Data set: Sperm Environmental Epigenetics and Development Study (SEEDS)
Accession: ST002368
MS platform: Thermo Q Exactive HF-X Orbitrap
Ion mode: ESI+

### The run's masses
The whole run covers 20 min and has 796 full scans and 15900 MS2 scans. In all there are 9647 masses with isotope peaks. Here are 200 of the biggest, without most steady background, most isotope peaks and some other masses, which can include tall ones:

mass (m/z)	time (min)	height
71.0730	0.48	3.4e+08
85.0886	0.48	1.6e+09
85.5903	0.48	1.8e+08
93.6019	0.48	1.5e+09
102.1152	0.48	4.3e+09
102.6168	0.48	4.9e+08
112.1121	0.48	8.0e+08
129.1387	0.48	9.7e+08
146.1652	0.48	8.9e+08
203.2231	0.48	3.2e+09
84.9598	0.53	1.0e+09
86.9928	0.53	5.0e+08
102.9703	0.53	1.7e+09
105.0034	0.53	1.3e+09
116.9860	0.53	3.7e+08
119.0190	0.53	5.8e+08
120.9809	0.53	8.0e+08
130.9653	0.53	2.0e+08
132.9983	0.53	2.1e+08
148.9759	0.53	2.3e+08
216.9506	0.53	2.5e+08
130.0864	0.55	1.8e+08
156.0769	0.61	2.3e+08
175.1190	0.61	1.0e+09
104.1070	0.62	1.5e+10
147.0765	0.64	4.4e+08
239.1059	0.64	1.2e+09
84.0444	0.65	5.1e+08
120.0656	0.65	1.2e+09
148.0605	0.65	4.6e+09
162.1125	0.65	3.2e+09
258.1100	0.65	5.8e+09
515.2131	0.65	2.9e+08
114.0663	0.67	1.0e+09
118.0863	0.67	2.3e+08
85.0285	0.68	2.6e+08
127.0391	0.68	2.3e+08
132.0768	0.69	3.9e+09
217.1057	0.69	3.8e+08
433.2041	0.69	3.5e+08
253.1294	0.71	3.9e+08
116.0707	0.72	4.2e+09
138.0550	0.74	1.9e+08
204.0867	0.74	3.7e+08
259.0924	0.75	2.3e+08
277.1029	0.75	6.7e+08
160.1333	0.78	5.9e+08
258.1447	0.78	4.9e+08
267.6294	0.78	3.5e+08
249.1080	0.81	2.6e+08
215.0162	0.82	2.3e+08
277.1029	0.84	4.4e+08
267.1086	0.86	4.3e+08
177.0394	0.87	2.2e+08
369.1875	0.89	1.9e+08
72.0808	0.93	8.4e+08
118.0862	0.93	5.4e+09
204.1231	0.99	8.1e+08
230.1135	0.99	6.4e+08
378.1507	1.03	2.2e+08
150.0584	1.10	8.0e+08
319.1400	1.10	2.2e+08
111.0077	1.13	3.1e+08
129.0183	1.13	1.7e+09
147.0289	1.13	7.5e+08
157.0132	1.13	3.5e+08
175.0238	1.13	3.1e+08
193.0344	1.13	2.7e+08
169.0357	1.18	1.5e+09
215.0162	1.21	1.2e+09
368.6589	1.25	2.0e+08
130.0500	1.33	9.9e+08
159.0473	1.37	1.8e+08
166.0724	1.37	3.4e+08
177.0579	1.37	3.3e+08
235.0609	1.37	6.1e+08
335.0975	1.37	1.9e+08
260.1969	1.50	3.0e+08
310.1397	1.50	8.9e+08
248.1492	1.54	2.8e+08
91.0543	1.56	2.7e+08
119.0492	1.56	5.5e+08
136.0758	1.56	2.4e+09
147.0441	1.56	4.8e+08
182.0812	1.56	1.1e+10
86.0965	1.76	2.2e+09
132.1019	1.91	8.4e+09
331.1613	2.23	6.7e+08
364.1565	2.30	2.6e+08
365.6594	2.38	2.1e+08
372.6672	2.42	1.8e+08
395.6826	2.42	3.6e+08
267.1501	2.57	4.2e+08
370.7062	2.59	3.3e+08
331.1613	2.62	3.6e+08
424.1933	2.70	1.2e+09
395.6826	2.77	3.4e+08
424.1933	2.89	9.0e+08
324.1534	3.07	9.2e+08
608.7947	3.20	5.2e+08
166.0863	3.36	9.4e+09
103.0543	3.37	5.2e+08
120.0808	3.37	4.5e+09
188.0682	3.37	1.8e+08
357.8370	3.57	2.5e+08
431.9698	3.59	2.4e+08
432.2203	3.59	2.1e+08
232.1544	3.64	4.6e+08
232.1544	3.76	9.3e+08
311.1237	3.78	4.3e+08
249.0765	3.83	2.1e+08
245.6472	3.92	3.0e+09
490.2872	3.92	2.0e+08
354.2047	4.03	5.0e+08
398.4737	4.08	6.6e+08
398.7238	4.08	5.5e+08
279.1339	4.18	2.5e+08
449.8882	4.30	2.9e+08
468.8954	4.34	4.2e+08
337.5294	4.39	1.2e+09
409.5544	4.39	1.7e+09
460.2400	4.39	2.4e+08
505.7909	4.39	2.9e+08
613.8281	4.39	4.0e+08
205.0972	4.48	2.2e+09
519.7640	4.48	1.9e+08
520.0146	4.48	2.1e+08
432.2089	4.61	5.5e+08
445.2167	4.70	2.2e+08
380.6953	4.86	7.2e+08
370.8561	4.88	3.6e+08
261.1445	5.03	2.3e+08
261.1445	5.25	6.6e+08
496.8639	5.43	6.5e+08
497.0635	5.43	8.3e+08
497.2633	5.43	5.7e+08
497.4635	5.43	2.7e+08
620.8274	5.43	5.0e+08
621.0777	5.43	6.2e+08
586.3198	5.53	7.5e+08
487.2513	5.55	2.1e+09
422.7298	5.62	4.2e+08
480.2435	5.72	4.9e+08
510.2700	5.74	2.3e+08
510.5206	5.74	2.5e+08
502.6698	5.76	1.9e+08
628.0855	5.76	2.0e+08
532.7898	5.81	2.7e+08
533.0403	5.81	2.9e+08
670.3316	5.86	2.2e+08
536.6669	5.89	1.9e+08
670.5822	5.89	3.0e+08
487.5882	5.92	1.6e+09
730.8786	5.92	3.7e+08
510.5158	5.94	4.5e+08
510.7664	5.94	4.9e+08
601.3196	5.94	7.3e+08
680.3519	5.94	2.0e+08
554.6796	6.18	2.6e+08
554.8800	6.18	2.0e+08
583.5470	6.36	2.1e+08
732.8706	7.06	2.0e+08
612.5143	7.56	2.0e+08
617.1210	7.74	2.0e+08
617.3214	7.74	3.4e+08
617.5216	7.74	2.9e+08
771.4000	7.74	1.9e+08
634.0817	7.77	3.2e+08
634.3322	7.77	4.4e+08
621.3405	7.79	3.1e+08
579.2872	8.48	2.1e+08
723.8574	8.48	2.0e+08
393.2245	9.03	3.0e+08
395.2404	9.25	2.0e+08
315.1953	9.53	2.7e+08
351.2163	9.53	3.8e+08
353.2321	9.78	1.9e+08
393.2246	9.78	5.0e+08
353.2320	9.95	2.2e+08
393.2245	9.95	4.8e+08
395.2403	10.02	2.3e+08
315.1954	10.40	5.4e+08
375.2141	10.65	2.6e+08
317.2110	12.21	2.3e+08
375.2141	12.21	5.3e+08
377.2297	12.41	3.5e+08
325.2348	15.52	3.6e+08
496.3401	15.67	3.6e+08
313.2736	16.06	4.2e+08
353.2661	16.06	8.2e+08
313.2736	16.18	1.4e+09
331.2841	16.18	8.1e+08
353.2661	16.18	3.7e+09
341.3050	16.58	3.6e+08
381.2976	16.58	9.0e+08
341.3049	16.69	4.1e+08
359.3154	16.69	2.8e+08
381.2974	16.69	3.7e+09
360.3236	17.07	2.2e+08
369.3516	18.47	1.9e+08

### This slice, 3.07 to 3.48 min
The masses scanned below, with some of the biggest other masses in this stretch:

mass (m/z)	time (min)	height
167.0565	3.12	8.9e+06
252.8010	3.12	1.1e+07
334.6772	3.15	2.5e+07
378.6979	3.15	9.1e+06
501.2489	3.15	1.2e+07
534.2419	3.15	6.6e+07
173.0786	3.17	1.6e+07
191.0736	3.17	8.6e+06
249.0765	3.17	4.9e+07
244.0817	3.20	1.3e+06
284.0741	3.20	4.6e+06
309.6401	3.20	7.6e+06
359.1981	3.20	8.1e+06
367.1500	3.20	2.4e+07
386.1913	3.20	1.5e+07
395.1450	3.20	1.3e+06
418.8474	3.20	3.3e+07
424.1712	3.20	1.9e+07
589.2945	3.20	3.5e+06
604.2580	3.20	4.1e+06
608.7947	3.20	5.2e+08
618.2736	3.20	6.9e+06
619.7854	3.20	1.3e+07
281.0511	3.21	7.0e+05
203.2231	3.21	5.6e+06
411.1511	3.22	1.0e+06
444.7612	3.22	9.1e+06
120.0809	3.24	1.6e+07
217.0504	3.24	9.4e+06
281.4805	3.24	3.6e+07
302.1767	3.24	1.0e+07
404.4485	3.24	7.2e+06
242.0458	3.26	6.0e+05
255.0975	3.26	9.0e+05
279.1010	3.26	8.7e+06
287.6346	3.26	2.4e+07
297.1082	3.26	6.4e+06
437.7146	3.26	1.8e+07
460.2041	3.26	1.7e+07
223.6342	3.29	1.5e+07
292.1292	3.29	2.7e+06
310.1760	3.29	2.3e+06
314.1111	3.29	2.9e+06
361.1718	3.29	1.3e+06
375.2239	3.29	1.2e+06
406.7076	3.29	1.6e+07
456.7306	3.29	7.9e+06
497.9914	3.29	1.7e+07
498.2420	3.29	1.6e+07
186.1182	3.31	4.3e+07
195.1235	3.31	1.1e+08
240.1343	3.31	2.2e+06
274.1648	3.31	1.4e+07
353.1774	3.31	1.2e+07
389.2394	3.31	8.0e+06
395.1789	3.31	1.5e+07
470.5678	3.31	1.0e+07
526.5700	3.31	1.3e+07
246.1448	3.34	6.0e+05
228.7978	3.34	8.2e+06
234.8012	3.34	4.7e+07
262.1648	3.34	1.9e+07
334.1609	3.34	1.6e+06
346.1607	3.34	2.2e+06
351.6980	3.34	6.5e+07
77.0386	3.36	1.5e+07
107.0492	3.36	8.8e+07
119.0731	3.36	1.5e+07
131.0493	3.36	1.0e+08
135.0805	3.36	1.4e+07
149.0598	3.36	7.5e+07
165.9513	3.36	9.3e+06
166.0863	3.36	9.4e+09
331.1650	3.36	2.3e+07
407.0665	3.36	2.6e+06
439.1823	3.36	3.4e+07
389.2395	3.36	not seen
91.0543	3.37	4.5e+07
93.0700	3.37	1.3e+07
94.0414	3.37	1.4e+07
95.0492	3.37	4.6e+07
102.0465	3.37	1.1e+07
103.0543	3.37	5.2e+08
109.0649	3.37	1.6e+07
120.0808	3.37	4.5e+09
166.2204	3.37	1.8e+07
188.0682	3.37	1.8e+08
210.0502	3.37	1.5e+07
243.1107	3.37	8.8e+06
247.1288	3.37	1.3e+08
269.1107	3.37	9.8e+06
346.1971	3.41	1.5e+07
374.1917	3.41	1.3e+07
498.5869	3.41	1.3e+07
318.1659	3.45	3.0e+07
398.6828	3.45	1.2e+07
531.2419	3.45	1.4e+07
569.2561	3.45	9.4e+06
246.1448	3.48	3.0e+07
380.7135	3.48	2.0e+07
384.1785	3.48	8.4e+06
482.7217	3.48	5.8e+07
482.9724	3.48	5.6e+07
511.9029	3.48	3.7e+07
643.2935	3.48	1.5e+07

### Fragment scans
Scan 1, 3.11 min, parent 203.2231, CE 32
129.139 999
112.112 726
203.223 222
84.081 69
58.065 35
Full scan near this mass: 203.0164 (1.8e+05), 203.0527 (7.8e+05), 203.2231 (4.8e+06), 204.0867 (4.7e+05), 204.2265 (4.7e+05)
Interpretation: [M+H]+, C10H26N4, C(CN)CNCCCCNCCCN, Spermine [level 2].
Peak formulas, by exact mass:
203.223 C10H27N4+ (precursor)
129.139 C7H17N2+ (piece *CCCCNCCCN)
84.081 C5H10N+
58.065 C3H8N+

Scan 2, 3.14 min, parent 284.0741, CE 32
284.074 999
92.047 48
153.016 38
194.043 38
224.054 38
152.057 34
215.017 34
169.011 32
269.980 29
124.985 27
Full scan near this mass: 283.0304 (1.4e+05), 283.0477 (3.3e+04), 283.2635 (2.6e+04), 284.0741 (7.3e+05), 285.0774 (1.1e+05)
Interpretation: Ion C10H15NNaO7+, likely [M+Na]+ of C10H15NO7; structure open.
Peak formulas, by exact mass:
284.074 C10H15NNaO7+ (precursor)
224.054 C8H11NNaO5+ (loss of C2H4O2)
215.017 C6H8NaO7+ (loss of C4H7N)
194.043 C7H9NNaO4+ (loss of C3H6O3)
169.011 C5H6NaO5+
153.016 C5H6NaO4+
124.985 C3H2NaO4+
92.047 C4H7NNa+
Structure candidates for C10H15NO7 [M+Na]+, most likely first:
O=CC(O)C(O)C(O)C(=O)N1CCCC1C(=O)O (in silico) (0.06)
COC(=O)C(O)C(O)C(=O)N1CCCC1C(=O)O (in silico) (0.04)
something else (0.90)

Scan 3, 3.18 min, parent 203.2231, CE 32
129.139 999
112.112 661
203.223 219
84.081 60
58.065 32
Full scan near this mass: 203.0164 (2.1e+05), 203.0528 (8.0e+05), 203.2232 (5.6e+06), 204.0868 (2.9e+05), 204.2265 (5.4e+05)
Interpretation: [M+H]+, C10H26N4, NCCCNCCCCNCCCN, Spermine [level 2].
Peak formulas, by exact mass:
203.223 C10H27N4+ (precursor)
129.139 C7H17N2+ (piece *CCCCNCCCN)
84.081 C5H10N+
58.065 C3H8N+

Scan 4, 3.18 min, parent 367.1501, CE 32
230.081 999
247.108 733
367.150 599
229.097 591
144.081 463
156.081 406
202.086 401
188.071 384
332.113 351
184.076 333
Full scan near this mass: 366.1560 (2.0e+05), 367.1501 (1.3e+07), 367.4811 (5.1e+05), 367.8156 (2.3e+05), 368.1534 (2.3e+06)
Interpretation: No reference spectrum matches. Candidate ion formulas, none certain: C17H23N2O7+, score 0.94. If right, neutral C17H22N2O7, [M+H]+. Under C17H23N2O7+: fragment formulas: 332.113 C17H18NO6+, 247.108 C13H15N2O3+, 230.081 C13H12NO3+, 229.097 C13H13N2O2+, 202.086 C12H12NO2+, 188.071 C11H10NO2+, 184.076 C12H10NO+, 156.081 C11H10N+, 144.081 C10H10N+. Neutral losses: H2O + NH3 to 332.113.

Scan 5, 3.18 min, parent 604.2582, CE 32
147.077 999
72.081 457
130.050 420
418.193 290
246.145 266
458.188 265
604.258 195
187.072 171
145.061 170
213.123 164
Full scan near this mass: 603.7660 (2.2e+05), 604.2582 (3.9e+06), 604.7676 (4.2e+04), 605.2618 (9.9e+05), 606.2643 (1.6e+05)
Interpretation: Ion C23H38N7O12+, likely [M+H]+ of C23H37N7O12; structure open. Likely class: Polypeptides.
Peak formulas, by exact mass:
604.258 C23H38N7O12+ (precursor)
458.188 C18H28N5O9+
246.145 C10H20N3O4+
213.123 C10H17N2O3+
187.072 C7H11N2O4+
147.077 C5H11N2O3+
145.061 C5H9N2O3+
130.050 C5H8NO3+
72.081 C4H10N+

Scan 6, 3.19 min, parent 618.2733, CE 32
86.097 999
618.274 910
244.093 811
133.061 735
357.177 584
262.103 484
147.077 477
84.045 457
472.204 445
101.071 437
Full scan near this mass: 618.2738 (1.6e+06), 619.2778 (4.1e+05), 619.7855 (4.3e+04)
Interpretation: Ion C24H40N7O12+, likely [M+H]+ of C24H39N7O12; structure open. Likely class: Polypeptides.
Peak formulas, by exact mass:
618.274 C24H40N7O12+ (precursor)
472.204 C19H30N5O9+
262.103 C9H16N3O6+
244.093 C9H14N3O5+
147.077 C5H11N2O3+
133.061 C4H9N2O3+
101.071 C4H9N2O+
86.097 C5H12N+
84.045 C4H6NO+

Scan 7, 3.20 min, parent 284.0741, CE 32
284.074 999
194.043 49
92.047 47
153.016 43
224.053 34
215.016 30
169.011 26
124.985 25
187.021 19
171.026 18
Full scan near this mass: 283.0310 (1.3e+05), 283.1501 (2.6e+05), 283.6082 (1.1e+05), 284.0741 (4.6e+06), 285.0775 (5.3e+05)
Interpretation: Ion C10H15NNaO7+, likely [M+Na]+ of C10H15NO7; structure open.
Peak formulas, by exact mass:
284.074 C10H15NNaO7+ (precursor)
224.053 C8H11NNaO5+ (loss of C2H4O2)
215.016 C6H8NaO7+ (loss of C4H7N)
194.043 C7H9NNaO4+ (loss of C3H6O3)
187.021 C5H8NaO6+ (loss of C5H7NO)
171.026 C5H8NaO5+
169.011 C5H6NaO5+
153.016 C5H6NaO4+
124.985 C3H2NaO4+
92.047 C4H7NNa+
Structure candidates for C10H15NO7 [M+Na]+, most likely first:
O=CC(O)C(O)C(O)C(=O)N1CCCC1C(=O)O (in silico) (0.06)
COC(=O)C(O)C(O)C(=O)N1CCCC1C(=O)O (in silico) (0.04)
something else (0.90)

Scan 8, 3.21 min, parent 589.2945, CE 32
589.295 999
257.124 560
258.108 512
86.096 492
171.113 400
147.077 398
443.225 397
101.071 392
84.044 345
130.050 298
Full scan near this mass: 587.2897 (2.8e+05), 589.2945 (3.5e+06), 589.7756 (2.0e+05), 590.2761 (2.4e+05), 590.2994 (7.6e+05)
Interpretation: Ion C23H41N8O10+, likely [M+H]+ of C23H40N8O10; structure open.
Peak formulas, by exact mass:
589.295 C23H41N8O10+ (precursor)
443.225 C18H31N6O7+
258.108 C10H16N3O5+
171.113 C8H15N2O2+
147.077 C5H11N2O3+
130.050 C5H8NO3+
101.071 C4H9N2O+
86.096 C5H12N+
84.044 C4H6NO+

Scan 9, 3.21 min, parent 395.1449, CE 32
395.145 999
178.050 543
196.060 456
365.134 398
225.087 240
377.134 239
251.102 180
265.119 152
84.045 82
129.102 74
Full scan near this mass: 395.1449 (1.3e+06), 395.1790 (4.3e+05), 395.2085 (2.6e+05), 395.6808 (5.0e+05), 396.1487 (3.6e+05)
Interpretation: Best ion formula, uncertain: C18H23N2O8+. The spectrum may be mixed.
Peak formulas, by exact mass:
395.145 C18H23N2O8+ (precursor)
377.134 C18H21N2O7+ (loss of H2O)
365.134 C17H21N2O7+ (loss of CH2O)
265.119 C13H17N2O4+
251.102 C12H15N2O4+
225.087 C10H13N2O4+
196.060 C9H10NO4+
178.050 C9H8NO3+
129.102 C6H13N2O+
84.045 C4H6NO+

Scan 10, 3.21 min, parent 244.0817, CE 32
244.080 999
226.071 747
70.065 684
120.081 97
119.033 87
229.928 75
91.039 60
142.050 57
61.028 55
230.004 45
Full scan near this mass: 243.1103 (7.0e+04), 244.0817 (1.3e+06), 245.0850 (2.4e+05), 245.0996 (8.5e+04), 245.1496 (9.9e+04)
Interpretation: Best ion formula, uncertain: C10H14NO6+.
Peak formulas, by exact mass:
244.080 C10H14NO6+ (precursor)
226.071 C10H12NO5+ (loss of H2O)
142.050 C6H8NO3+
120.081 C8H10N+
91.039 C3H7O3+
70.065 C4H8N+
61.028 C2H5O2+

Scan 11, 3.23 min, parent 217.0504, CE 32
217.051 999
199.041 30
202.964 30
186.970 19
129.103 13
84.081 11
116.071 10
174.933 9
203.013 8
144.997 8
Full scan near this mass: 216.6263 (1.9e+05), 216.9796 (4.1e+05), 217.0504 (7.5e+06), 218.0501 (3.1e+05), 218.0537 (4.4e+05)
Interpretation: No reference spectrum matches. Formula: undetermined. Neutral losses: H2O to 199.041. Fragments with one fitting formula: 84.081 C5H10N+. Possible markers: 84.081 (lysine or pipecolate immonium).

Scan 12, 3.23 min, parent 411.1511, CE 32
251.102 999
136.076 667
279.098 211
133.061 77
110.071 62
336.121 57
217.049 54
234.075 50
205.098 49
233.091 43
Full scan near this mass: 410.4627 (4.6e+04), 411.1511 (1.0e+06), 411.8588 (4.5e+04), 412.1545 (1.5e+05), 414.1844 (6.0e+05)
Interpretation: Ion C17H23N4O8+, likely [M+H]+ of C17H22N4O8; structure open.
Peak formulas, by exact mass:
279.098 C13H15N2O5+
251.102 C12H15N2O4+
217.049 C12H9O4+
205.098 C11H13N2O2+
136.076 C8H10NO+
133.061 C4H9N2O3+
110.071 C5H8N3+
Structure candidates for C17H22N4O8 [M+H]+, most likely first:
NC(CC(=O)O)C(=O)NC(Cc1ccc(O)cc1)C(=O)NCC(=O)NCC(=O)O (in silico) (0.21)
something else (0.79)

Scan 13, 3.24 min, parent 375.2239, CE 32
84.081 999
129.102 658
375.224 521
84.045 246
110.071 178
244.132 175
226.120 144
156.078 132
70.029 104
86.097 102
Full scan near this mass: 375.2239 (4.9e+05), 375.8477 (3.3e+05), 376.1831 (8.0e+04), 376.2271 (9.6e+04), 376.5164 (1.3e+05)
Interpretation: [M+H]+ of C16H30N4O6; a weak lead is Asp-Lys-Leu, CC(C)CC(NC(=O)C(CCCCN)NC(=O)C(N)CC(=O)O)C(=O)O or something close to it.
Peak formulas, by exact mass:
375.224 C16H31N4O6+ (precursor)
244.132 C13H16N4O+•
226.120 C12H18O4+•
129.102 C6H13N2O+
110.071 C5H8N3+
86.097 C5H12N+
84.081 C5H10N+
84.045 C4H6NO+
70.029 C3H4NO+
Structure candidates for C16H30N4O6 [M+H]+, most likely first:
Asp-Lys-Leu, CC(C)CC(NC(=O)C(CCCCN)NC(=O)C(N)CC(=O)O)C(=O)O (0.09)
Asp-Lys-Ile, CCC(C)C(NC(=O)C(CCCCN)NC(=O)C(N)CC(=O)O)C(=O)O (0.05)
something else (0.86)

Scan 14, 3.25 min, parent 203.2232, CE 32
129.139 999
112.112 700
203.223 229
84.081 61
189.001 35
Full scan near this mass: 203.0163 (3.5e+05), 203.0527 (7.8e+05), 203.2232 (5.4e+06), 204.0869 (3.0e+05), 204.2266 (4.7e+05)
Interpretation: C10H26N4, seen as [M+H]+. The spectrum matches Spermine, NCCCNCCCCNCCCN (MSI level 2).
Peak formulas, by exact mass:
203.223 C10H27N4+ (precursor)
129.139 C7H17N2+ (piece *CCCCNCCCN)
84.081 C5H10N+

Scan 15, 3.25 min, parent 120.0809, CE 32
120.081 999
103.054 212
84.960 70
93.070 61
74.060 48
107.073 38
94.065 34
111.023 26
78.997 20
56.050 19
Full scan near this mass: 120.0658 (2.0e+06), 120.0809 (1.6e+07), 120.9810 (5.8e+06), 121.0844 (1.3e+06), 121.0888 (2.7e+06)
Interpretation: The ion is C8H10N+. May be an in-source fragment.
Peak formulas, by exact mass:
120.081 C8H10N+ (precursor)
107.073 C7H9N+•
103.054 C8H7+ (loss of NH3)
94.065 C6H8N+ (loss of C2H2)
93.070 C7H9+ (loss of HCN)
56.050 C3H6N+ (loss of C5H4)

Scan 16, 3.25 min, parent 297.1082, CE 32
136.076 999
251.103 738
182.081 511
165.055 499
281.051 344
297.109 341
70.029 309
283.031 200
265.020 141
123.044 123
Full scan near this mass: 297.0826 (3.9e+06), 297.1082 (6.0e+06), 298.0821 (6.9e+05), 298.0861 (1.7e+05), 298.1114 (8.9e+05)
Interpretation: Tentatively NC(CC(=O)NC(Cc1ccc(O)cc1)C(=O)O)C(=O)O (C13H16N2O6, [M+H]+).
Peak formulas, by exact mass:
297.109 C13H17N2O6+ (precursor)
251.103 C12H15N2O4+ (loss of CH2O2)
182.081 C9H12NO3+
165.055 C9H9O3+
136.076 C8H10NO+
123.044 C7H7O2+
70.029 C3H4NO+
Structure candidates for C13H16N2O6 [M+H]+, most likely first:
NC(CC(=O)NC(Cc1ccc(O)cc1)C(=O)O)C(=O)O (0.59)
Aspartyltyrosine, NC(CC(=O)O)C(=O)NC(Cc1ccc(O)cc1)C(=O)O (0.09)
something else (0.32)

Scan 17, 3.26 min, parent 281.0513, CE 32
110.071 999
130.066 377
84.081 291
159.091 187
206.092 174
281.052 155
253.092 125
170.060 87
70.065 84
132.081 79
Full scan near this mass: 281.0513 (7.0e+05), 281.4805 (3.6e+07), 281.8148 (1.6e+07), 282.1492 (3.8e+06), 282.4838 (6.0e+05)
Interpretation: Reads as siloxane background ion. A better scan would help confirm this. The spectrum may be mixed.

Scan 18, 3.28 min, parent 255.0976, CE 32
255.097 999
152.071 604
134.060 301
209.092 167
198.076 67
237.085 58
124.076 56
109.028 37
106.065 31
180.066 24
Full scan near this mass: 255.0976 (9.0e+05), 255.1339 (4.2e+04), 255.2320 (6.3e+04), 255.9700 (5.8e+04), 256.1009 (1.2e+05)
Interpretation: The ion is C11H15N2O5+.
Peak formulas, by exact mass:
255.097 C11H15N2O5+ (precursor)
209.092 C10H13N2O3+ (loss of CH2O2)
198.076 C9H12NO4+ (loss of C2H3NO)
180.066 C9H10NO3+ (loss of C2H5NO2)
152.071 C8H10NO2+
134.060 C8H8NO+
124.076 C7H10NO+
109.028 C6H5O2+
106.065 C7H8N+

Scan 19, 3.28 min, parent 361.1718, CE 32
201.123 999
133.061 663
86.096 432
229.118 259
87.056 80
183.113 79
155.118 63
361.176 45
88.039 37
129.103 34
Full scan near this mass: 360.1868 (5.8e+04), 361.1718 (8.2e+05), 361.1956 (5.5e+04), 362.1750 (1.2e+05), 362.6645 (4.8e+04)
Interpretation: Ion C14H25N4O7+, likely [M+H]+ of C14H24N4O7; structure open.
Peak formulas, by exact mass:
361.176 C14H25N4O7+ (precursor)
229.118 C10H17N2O4+
201.123 C9H17N2O3+
183.113 C9H15N2O2+
155.118 C8H15N2O+
133.061 C4H9N2O3+
87.056 C3H7N2O+
86.096 C5H12N+
Structure candidates for C14H24N4O7 [M+H]+, most likely first:
Asp-Leu-Asn, CC(C)CC(NC(=O)C(N)CC(=O)O)C(=O)NC(CC(N)=O)C(=O)O (0.15)
something else (0.85)

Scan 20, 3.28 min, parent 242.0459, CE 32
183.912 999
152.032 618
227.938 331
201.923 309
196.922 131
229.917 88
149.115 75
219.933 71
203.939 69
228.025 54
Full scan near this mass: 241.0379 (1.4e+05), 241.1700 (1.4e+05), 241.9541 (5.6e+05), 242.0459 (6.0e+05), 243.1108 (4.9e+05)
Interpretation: Reads as inorganic or metal-containing ion.

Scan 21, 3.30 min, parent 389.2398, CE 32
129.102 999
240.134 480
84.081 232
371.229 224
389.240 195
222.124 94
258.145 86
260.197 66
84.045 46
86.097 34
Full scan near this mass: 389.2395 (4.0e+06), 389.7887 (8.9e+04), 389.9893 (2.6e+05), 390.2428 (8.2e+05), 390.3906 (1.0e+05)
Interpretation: [M+H]+ of C17H32N4O6; a weak lead is Glu-Lys-Leu, CC(C)CC(NC(=O)C(CCCCN)NC(=O)C(N)CCC(=O)O)C(=O)O or something close to it.
Peak formulas, by exact mass:
389.240 C17H33N4O6+ (precursor)
371.229 C17H31N4O5+ (loss of H2O)
260.197 C12H26N3O3+
258.145 C11H20N3O4+
240.134 C11H18N3O3+
129.102 C6H13N2O+
84.081 C5H10N+
84.045 C4H6NO+
Structure candidates for C17H32N4O6 [M+H]+, most likely first:
Glu-Lys-Leu, CC(C)CC(NC(=O)C(CCCCN)NC(=O)C(N)CCC(=O)O)C(=O)O (0.08)
Glu-Lys-Ile, CCC(C)C(NC(=O)C(CCCCN)NC(=O)C(N)CCC(=O)O)C(=O)O (0.05)
something else (0.87)

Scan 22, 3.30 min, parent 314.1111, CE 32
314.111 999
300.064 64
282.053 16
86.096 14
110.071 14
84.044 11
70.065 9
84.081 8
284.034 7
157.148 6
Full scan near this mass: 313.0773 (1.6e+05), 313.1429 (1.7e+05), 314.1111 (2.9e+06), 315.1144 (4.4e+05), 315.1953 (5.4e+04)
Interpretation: The ion is C14H17N3NaO4+. This ion alone may not settle the call.

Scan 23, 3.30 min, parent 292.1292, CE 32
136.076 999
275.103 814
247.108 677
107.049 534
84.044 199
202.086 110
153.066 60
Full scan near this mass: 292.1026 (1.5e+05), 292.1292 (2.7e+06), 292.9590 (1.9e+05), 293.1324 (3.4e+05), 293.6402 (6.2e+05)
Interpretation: The ion is C14H18N3O4+.
Peak formulas, by exact mass:
275.103 C14H15N2O4+ (loss of NH3)
247.108 C13H15N2O3+ (loss of CH3NO)
202.086 C12H12NO2+ (loss of C2H6N2O2)
153.066 C7H9N2O2+
136.076 C8H10NO+
107.049 C7H7O+
84.044 C4H6NO+
Structure candidates for C14H17N3O4 [M+H]+, most likely first:
NC(=O)CCC1NC(=O)C(Cc2ccc(O)cc2)NC1=O (in silico) (0.12)
something else (0.88)

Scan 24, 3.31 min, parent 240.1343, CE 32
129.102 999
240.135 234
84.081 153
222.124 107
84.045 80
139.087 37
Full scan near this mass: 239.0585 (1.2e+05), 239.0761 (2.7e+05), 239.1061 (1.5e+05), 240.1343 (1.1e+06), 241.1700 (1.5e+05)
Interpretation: Elutes with scan 21, whose fragments include this mass, so it may be a piece broken off in the ion source. Without that clue: The ion is C11H18N3O3+.
Peak formulas, by exact mass:
240.135 C11H18N3O3+ (precursor)
222.124 C11H16N3O2+ (loss of H2O)
129.102 C6H13N2O+
84.081 C5H10N+
84.045 C4H6NO+

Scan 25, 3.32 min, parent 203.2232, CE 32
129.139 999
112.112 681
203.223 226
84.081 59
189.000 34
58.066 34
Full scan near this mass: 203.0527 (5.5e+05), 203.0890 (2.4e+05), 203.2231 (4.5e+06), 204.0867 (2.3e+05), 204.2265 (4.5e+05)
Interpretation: C10H26N4, seen as [M+H]+. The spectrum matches Spermine, NCCCNCCCCNCCCN (MSI level 2).
Peak formulas, by exact mass:
203.223 C10H27N4+ (precursor)
129.139 C7H17N2+ (piece *CCCCNCCCN)
84.081 C5H10N+
58.066 C3H8N+

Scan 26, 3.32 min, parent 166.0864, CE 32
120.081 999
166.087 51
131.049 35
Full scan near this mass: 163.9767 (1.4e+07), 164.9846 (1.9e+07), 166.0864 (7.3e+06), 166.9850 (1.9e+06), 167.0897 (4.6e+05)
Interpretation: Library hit: Phenylalanine; C9H11NO2; [M+H]+; NC(Cc1ccccc1)C(=O)O.
Peak formulas, by exact mass:
166.087 C9H12NO2+ (precursor)
131.049 C9H7O+ (loss of H2O + NH3)
120.081 C8H10N+ (loss of CH2O2)

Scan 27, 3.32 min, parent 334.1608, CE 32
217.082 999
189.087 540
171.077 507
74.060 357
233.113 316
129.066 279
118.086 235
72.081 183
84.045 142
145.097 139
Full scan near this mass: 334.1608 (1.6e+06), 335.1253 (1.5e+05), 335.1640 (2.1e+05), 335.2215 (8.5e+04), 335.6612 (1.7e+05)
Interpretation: [M+H]+ of C13H23N3O7; a weak lead is Thr-Asp-Val, CC(C)C(NC(=O)C(CC(=O)O)NC(=O)C(N)C(C)O)C(=O)O or something close to it.
Peak formulas, by exact mass:
233.113 C9H17N2O5+
217.082 C8H13N2O5+
189.087 C7H13N2O4+
171.077 C7H11N2O3+
145.097 C6H13N2O2+
129.066 C5H9N2O2+
118.086 C5H12NO2+
84.045 C4H6NO+
74.060 C3H8NO+
72.081 C4H10N+
Structure candidates for C13H23N3O7 [M+H]+, most likely first:
Thr-Asp-Val, CC(C)C(NC(=O)C(CC(=O)O)NC(=O)C(N)C(C)O)C(=O)O (0.38)
something else (0.62)

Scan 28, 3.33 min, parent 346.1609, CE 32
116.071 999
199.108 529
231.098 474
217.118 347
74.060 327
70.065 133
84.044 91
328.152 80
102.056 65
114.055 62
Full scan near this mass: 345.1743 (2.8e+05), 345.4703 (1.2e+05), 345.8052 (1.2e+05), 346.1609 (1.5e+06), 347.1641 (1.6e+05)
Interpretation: Ion C14H24N3O7+, likely [M+H]+ of C14H23N3O7; structure open.
Peak formulas, by exact mass:
328.152 C14H22N3O6+ (loss of H2O)
231.098 C9H15N2O5+
217.118 C9H17N2O4+
199.108 C9H15N2O3+
116.071 C5H10NO2+
114.055 C5H8NO2+
102.056 C4H8NO2+
84.044 C4H6NO+
74.060 C3H8NO+
70.065 C4H8N+

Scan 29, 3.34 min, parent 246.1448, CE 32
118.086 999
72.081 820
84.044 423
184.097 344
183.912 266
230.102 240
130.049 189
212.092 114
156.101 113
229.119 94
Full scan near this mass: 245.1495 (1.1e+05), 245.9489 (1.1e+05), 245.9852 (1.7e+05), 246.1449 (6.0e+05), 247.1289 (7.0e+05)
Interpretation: The ion is C10H20N3O4+. Likely class: Carboxylic acids and derivatives.
Peak formulas, by exact mass:
229.119 C10H17N2O4+ (loss of NH3)
184.097 C9H14NO3+ (loss of CH6N2O)
156.101 C8H14NO2+ (loss of C2H6N2O2)
130.049 C5H8NO3+
118.086 C5H12NO2+
84.044 C4H6NO+
72.081 C4H10N+

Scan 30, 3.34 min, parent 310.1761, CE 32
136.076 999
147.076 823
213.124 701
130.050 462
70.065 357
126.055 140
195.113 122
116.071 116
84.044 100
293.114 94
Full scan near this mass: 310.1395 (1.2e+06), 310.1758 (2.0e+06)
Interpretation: The ion is C15H24N3O4+. Likely class: Polypeptides.
Peak formulas, by exact mass:
213.124 C10H17N2O3+ (loss of C5H7NO)
195.113 C10H15N2O2+
147.076 C5H11N2O3+
136.076 C8H10NO+
130.050 C5H8NO3+
126.055 C6H8NO2+
116.071 C5H10NO2+
84.044 C4H6NO+
70.065 C4H8N+

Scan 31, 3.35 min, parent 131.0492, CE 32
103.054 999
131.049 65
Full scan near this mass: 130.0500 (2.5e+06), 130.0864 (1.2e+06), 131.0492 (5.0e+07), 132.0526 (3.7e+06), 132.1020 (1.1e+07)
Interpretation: The ion is C9H7O+.
Peak formulas, by exact mass:
131.049 C9H7O+ (precursor)
103.054 C8H7+ (loss of CO)

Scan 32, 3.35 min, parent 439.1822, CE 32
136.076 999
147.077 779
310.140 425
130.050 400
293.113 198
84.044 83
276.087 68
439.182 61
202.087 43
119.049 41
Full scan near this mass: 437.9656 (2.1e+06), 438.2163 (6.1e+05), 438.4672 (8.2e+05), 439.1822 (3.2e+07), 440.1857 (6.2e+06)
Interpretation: Ion C19H27N4O8+, likely [M+H]+ of C19H26N4O8; structure open.
Peak formulas, by exact mass:
439.182 C19H27N4O8+ (precursor)
310.140 C14H20N3O5+
293.113 C14H17N2O5+
276.087 C14H14NO5+
202.087 C12H12NO2+
147.077 C5H11N2O3+
136.076 C8H10NO+
130.050 C5H8NO3+
119.049 C8H7O+
84.044 C4H6NO+
Structure candidates for C19H26N4O8 [M+H]+, most likely first:
NC(=O)CCC(NC(=O)C(Cc1ccc(O)cc1)NC(=O)CCC(N)C(=O)O)C(=O)O (in silico) (0.22)
something else (0.78)

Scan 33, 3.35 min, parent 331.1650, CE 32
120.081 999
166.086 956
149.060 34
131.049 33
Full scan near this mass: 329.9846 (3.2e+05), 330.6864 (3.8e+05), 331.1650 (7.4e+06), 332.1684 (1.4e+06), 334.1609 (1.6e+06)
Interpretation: Elutes with scan 26, and together they fit one molecule, C9H11NO2, as [M+H]+ there and [2M+H]+ here. The ion is then C18H23N2O4+.
Peak formulas, by exact mass:
166.086 C9H12NO2+
120.081 C8H10N+

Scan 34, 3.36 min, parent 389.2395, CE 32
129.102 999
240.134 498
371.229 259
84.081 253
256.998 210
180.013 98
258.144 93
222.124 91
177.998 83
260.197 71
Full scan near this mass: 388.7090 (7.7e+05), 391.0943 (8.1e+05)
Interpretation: Ion C17H33N4O6+, likely [M+H]+ of C17H32N4O6; structure open. Likely class: Polypeptides.
Peak formulas, by exact mass:
371.229 C17H31N4O5+ (loss of H2O)
260.197 C12H26N3O3+
240.134 C11H18N3O3+
129.102 C6H13N2O+
84.081 C5H10N+

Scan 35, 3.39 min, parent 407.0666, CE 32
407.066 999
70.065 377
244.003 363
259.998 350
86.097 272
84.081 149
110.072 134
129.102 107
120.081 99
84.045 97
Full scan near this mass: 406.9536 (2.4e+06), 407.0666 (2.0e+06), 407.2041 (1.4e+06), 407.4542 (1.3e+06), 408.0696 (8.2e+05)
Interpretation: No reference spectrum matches. Formula: undetermined. Fragments with one fitting formula: 129.102 C6H13N2O+, 120.081 C8H10N+, 110.072 C5H8N3+, 86.097 C5H12N+, 84.081 C5H10N+, 84.045 C4H6NO+, 70.065 C4H8N+. Possible markers: 120.081 (phenylalanine immonium), 110.072 (histidine immonium), 86.097 (leucine or isoleucine immonium). The spectrum may be mixed.

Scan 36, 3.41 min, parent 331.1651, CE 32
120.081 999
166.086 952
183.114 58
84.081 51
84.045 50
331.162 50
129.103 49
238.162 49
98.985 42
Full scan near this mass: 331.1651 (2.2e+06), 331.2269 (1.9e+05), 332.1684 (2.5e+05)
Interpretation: Elutes with scan 26, and the two masses fit one molecule, C9H11NO2, as [M+H]+ there and [2M+H]+ here. So this ion is probably C18H23N2O4+.
Peak formulas, by exact mass:
183.114 C9H15N2O2+
166.086 C9H12NO2+
129.103 C6H13N2O+
120.081 C8H10N+
84.081 C5H10N+
84.045 C4H6NO+

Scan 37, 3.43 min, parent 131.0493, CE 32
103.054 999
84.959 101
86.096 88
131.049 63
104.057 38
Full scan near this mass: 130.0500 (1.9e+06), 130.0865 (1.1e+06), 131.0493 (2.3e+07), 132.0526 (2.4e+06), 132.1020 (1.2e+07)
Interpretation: The ion is C9H7O+.
Peak formulas, by exact mass:
131.049 C9H7O+ (precursor)
103.054 C8H7+ (loss of CO)

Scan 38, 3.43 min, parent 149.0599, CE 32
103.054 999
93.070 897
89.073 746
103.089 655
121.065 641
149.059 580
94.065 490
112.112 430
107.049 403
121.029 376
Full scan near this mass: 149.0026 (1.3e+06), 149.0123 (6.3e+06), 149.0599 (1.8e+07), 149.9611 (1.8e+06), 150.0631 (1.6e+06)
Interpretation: The ion is C9H9O2+.
Peak formulas, by exact mass:
149.059 C9H9O2+ (precursor)
121.065 C8H9O+ (loss of CO)
121.029 C7H5O2+ (loss of C2H4)
107.049 C7H7O+ (loss of C2H2O)
103.054 C8H7+ (loss of CH2O2)
93.070 C7H9+ (loss of C2O2)

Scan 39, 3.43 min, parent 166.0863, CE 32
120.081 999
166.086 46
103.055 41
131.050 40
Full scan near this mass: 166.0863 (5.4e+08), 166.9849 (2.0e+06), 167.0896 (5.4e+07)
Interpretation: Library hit: Phenylalanine; C9H11NO2; [M+H]+; NC(Cc1ccccc1)C(=O)O.
Peak formulas, by exact mass:
166.086 C9H12NO2+ (precursor)
131.050 C9H7O+ (loss of H2O + NH3)
120.081 C8H10N+ (loss of CH2O2)
103.055 C8H7+ (loss of CH5NO2)

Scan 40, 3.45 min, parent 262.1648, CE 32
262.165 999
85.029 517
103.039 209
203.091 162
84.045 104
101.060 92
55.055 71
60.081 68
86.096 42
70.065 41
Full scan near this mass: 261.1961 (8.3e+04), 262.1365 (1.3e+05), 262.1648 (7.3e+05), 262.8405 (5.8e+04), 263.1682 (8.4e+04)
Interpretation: acylcarnitine; CAR 5:0;O; C12H23NO5; [M+H]+.
Peak formulas, by exact mass:
262.165 C12H24NO5+ (precursor)
203.091 C9H15O5+ (loss of C3H9N)
103.039 C4H7O3+
101.060 C5H9O2+
86.096 C5H12N+
85.029 C4H5O2+
84.045 C4H6NO+
70.065 C4H8N+
60.081 C3H10N+
55.055 C4H7+

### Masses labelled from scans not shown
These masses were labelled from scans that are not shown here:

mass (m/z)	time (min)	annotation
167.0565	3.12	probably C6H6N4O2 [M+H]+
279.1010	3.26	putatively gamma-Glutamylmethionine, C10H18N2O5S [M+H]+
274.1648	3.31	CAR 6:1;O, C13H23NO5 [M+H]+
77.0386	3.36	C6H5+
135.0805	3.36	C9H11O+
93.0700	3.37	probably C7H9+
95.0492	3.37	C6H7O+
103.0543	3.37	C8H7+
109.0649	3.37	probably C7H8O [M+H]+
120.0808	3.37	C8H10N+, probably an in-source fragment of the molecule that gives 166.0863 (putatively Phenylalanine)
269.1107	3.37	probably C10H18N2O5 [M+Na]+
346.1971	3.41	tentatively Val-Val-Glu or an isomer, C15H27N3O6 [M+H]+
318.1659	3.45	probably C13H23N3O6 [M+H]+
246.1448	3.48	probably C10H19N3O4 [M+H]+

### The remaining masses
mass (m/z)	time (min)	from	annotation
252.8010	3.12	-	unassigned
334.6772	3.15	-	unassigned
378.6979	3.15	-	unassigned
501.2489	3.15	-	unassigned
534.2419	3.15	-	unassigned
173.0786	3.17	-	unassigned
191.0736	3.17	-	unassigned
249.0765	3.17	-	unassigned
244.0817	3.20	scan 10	tentatively C10H14NO6+
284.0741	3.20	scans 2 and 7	probably C10H15NO7 [M+Na]+
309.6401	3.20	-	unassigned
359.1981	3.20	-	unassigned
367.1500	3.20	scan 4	unassigned
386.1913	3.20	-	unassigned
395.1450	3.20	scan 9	tentatively C18H23N2O8+ (the spectrum may be mixed)
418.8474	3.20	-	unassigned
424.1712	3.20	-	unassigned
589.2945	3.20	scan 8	probably C23H40N8O10 [M+H]+
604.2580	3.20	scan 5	probably C23H37N7O12 [M+H]+
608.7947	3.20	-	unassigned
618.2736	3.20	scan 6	probably C24H39N7O12 [M+H]+
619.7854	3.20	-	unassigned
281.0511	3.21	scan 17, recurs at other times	probably a siloxane background ion (perhaps background, or a peak's tail)
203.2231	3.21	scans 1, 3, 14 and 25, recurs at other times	putatively Spermine, C10H26N4 [M+H]+ (perhaps background, or a peak's tail)
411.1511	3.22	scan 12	probably C17H22N4O8 [M+H]+
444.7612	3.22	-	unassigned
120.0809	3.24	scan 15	C8H10N+
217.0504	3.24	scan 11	unassigned
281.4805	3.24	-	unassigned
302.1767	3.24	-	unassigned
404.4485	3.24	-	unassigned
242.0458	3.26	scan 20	probably an inorganic or metal-containing ion
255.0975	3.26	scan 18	C11H15N2O5+
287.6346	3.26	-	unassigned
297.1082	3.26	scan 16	tentatively NC(CC(=O)NC(Cc1ccc(O)cc1)C(=O)O)C(=O)O, C13H16N2O6 [M+H]+
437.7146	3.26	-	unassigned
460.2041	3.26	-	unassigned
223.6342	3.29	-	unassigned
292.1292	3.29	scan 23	C14H18N3O4+
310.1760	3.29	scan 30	C15H24N3O4+
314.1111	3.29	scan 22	probably C14H17N3NaO4+
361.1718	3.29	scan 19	probably C14H24N4O7 [M+H]+
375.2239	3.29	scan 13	tentatively Asp-Lys-Leu or an isomer, C16H30N4O6 [M+H]+
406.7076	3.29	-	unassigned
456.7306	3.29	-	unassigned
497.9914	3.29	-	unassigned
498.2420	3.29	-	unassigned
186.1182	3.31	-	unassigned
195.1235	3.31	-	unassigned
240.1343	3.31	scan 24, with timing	C11H18N3O3+, probably an in-source fragment of the molecule that gives 389.2394 (tentatively Glu-Lys-Leu or an isomer)
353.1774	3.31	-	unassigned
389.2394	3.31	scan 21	tentatively Glu-Lys-Leu or an isomer, C17H32N4O6 [M+H]+
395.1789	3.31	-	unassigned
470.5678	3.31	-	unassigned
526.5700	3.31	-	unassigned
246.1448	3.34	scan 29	C10H20N3O4+
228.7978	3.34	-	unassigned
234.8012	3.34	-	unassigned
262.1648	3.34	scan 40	CAR 5:0;O, C12H23NO5 [M+H]+
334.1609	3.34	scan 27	tentatively Thr-Asp-Val or an isomer, C13H23N3O7 [M+H]+
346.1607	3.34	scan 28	probably C14H23N3O7 [M+H]+
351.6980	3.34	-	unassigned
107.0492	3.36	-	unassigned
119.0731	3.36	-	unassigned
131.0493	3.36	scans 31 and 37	C9H7O+
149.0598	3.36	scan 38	C9H9O2+
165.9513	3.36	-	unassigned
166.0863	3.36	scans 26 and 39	putatively Phenylalanine, C9H11NO2 [M+H]+
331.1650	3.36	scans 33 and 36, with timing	probably [2M+H]+ of the molecule that gives 166.0863 (putatively Phenylalanine)
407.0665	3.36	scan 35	unassigned
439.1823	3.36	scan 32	probably C19H26N4O8 [M+H]+
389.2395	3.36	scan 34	probably C17H32N4O6 [M+H]+ (not in the survey scan, so doubtful)
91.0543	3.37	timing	probably [M+H-H2O]+ of the molecule that gives 109.0649 (C7H8O)
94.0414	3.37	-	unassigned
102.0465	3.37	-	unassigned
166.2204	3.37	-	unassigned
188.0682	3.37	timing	probably [M+Na]+ of the molecule that gives 166.0863 (putatively Phenylalanine)
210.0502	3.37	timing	probably [M+2Na-H]+ of the molecule that gives 166.0863 (putatively Phenylalanine)
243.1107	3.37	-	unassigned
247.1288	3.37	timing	probably [M+H]+ of the molecule that gives 269.1107 (C10H18N2O5)
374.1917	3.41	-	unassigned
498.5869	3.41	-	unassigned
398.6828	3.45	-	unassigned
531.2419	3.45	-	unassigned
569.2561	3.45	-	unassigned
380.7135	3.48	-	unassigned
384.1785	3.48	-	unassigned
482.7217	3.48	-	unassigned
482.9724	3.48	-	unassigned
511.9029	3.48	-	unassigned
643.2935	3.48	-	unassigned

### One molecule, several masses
- At 3.31 min, 2 masses probably come from one molecule, tentatively Glu-Lys-Leu or an isomer (C17H32N4O6): 389.2394 [M+H]+ and 240.1343 fragment.
- At 3.36 min, 5 masses probably come from one molecule, putatively Phenylalanine (C9H11NO2): 166.0863 [M+H]+, 188.0682 [M+Na]+, 210.0502 [M+2Na-H]+, 331.1650 [2M+H]+ and 120.0808 fragment.
- At 3.37 min, 2 masses probably come from one molecule, C7H8O: 109.0649 [M+H]+ and 91.0543 [M+H-H2O]+.
- At 3.37 min, 2 masses probably come from one molecule, C10H18N2O5: 269.1107 [M+Na]+ and 247.1288 [M+H]+.